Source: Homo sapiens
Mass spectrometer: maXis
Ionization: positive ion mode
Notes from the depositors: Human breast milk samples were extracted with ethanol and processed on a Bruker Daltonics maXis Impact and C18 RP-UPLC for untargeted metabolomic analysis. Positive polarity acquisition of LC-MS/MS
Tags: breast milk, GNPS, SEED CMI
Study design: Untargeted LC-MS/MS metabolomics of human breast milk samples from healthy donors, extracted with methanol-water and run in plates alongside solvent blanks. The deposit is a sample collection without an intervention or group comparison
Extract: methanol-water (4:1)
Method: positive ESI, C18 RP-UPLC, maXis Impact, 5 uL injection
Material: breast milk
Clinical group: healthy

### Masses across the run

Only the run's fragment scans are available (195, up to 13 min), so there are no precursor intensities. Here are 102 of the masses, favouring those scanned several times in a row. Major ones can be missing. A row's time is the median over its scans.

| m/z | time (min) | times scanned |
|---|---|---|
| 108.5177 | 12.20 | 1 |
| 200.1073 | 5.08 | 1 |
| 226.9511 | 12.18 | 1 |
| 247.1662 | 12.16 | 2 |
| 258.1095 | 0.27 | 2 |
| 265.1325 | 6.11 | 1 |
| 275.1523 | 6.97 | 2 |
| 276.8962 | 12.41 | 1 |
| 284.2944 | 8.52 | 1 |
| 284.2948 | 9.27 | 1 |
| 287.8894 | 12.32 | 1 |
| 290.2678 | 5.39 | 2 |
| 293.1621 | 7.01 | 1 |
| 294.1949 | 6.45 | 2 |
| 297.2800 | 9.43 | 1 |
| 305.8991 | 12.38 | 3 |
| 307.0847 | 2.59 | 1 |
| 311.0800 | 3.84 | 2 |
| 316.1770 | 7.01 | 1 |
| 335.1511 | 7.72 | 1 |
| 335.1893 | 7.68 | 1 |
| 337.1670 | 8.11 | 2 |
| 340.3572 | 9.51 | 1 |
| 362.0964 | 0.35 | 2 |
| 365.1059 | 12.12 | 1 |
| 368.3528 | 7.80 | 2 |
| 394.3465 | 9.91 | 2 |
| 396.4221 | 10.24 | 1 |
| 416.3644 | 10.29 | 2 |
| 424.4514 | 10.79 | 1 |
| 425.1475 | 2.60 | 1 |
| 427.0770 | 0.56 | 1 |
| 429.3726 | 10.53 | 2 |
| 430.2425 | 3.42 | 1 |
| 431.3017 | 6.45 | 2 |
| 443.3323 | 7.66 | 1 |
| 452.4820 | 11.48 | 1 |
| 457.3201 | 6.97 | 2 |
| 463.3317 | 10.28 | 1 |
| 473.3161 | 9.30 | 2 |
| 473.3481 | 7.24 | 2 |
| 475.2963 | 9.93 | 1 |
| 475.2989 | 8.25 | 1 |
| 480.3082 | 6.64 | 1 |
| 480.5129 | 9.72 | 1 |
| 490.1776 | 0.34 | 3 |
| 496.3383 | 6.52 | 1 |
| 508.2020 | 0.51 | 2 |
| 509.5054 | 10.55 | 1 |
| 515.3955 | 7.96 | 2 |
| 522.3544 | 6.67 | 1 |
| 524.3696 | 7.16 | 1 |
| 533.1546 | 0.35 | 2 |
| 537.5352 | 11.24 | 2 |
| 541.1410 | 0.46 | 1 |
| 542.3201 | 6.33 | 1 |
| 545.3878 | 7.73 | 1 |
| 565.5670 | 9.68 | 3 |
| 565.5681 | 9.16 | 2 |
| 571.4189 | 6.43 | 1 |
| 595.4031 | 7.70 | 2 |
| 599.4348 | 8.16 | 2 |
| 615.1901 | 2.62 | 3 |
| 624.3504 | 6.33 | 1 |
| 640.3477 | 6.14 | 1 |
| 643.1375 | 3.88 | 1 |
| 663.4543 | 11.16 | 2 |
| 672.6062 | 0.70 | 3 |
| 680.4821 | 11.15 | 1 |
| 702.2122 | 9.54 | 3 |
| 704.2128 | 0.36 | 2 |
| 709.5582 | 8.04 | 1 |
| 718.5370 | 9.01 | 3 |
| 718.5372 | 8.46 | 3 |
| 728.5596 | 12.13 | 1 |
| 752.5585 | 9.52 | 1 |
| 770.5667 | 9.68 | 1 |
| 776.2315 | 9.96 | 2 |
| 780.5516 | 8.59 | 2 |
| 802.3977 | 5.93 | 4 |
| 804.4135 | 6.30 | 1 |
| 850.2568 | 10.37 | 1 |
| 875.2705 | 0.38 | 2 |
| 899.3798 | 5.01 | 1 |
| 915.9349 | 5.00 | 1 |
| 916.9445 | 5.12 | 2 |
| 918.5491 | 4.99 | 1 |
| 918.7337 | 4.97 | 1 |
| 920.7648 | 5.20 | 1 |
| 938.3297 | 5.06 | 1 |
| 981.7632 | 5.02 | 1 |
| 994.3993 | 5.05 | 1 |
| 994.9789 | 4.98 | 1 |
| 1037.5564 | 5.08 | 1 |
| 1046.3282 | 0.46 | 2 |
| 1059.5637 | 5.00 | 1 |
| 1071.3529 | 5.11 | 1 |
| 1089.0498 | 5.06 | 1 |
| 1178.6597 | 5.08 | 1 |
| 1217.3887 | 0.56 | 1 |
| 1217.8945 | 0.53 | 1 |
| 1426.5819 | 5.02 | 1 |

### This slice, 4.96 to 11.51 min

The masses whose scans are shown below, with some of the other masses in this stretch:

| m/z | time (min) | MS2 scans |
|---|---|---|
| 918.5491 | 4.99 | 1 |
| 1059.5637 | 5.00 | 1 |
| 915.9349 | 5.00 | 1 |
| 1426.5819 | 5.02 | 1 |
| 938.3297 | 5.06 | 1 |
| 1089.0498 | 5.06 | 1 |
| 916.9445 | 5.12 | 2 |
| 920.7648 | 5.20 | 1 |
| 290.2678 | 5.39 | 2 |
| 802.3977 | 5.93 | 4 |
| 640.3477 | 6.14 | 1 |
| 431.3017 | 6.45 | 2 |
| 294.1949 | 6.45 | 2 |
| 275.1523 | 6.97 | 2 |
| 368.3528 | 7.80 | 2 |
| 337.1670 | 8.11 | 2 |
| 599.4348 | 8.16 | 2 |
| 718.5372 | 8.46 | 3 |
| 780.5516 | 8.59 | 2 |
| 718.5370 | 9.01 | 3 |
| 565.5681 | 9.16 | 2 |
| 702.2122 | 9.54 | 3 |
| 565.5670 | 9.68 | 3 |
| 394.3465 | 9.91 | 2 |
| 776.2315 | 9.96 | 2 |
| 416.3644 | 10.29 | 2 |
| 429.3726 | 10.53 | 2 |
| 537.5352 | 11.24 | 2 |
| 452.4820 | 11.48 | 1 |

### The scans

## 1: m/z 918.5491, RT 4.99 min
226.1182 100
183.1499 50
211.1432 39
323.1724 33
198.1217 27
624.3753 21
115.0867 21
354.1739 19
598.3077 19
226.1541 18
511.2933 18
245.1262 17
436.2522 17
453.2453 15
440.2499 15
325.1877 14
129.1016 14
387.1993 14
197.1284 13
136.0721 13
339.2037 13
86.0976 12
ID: Small ions: 115.0867 C5H11N2O+. Formula: undetermined. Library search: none.

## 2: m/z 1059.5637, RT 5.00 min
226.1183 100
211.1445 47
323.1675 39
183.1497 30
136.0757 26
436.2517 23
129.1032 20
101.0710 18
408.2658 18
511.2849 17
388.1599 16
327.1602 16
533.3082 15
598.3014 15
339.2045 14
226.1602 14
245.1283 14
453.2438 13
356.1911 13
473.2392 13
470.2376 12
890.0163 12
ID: Small ions: 136.0757 C8H10NO+, 101.0710 C4H9N2O+. Often a marker: 136.0757 (tyrosine immonium); isomers are possible. Formula: undetermined. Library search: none.

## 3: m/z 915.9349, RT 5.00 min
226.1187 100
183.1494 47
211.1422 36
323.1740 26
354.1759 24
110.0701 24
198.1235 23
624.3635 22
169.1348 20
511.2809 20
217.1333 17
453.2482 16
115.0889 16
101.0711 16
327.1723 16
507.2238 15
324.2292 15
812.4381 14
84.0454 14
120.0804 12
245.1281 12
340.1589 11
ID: Small ions: 120.0804 C8H10N+, 101.0711 C4H9N2O+. Formula: undetermined. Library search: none.

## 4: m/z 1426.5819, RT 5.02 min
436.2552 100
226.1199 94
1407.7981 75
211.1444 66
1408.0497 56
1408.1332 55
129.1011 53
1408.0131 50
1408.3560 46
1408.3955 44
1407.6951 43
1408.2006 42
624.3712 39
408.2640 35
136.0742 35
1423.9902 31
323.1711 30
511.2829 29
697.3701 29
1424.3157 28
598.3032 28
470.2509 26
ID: Formula: undetermined. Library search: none.

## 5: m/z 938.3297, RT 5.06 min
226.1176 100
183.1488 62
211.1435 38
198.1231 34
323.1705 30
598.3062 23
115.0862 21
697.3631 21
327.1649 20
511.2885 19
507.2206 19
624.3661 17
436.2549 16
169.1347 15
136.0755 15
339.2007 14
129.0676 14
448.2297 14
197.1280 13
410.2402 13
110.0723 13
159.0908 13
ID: Small ions: 159.0908 C10H11N2+, 115.0862 C5H11N2O+. Formula: undetermined. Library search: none.

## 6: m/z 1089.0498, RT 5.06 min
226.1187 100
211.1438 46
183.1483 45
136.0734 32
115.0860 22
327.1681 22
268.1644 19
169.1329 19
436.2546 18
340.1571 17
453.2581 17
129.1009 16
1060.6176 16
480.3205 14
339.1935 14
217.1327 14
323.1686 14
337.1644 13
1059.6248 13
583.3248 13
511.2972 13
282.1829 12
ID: Best ion formula, uncertain: C70H138NO6+.

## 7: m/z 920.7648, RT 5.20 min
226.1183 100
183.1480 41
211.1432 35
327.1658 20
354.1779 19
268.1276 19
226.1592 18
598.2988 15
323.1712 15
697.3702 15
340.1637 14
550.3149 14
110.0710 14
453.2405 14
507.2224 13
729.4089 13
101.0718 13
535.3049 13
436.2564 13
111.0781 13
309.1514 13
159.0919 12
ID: Small ions: 159.0919 C10H11N2+, 110.0710 C5H8N3+. Formula: undetermined. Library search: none.

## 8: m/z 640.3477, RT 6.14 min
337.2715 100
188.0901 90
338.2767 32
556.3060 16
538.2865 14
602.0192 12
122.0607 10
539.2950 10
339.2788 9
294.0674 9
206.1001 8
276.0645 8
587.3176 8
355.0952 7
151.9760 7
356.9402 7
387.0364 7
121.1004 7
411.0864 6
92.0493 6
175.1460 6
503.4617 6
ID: Best ion formula, uncertain: C29H55NO12P+. This scan alone may not settle the call.

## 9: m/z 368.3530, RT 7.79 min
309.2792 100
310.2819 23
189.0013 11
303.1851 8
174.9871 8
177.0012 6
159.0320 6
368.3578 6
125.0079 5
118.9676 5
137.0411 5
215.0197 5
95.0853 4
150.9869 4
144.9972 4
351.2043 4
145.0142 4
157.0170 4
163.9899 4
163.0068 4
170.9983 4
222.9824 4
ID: Best ion formula, uncertain: C23H46NO2+.
Peak formulas, by exact mass:
- 95.0853 C7H11+
- 309.2792 C20H37O2+ (C3H9N lost)

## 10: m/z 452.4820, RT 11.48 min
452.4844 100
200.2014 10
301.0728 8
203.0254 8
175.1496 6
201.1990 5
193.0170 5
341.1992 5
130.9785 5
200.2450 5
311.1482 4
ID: Best ion formula, uncertain: C30H62NO+.

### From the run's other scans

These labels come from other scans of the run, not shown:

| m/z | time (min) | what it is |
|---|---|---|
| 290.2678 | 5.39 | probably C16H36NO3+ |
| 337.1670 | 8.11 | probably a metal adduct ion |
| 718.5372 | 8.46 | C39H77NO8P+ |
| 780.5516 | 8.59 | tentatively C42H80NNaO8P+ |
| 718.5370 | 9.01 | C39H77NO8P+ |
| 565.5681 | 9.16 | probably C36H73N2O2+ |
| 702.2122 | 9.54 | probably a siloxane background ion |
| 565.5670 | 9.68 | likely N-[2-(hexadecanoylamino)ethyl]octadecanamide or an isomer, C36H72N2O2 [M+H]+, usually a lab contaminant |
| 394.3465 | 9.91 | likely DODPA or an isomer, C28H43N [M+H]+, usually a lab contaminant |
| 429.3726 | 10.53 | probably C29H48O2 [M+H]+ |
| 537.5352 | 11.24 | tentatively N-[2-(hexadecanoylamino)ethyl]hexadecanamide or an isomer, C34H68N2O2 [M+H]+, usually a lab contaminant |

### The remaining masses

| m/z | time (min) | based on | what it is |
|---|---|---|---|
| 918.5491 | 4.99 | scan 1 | unknown |
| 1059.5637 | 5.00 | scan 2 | unknown |
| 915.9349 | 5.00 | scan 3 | unknown |
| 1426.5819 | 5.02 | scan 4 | unknown |
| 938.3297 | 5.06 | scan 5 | unknown |
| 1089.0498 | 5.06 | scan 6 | tentatively C70H138NO6+ |
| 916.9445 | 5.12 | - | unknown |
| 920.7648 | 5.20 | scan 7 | unknown |
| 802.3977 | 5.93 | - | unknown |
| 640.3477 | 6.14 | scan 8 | tentatively C29H55NO12P+ |
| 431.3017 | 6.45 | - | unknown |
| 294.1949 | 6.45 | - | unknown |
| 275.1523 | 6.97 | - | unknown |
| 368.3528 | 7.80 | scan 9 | tentatively C23H46NO2+ |
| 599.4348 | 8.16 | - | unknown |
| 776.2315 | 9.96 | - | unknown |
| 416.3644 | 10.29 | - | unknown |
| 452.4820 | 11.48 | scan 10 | tentatively C30H62NO+ |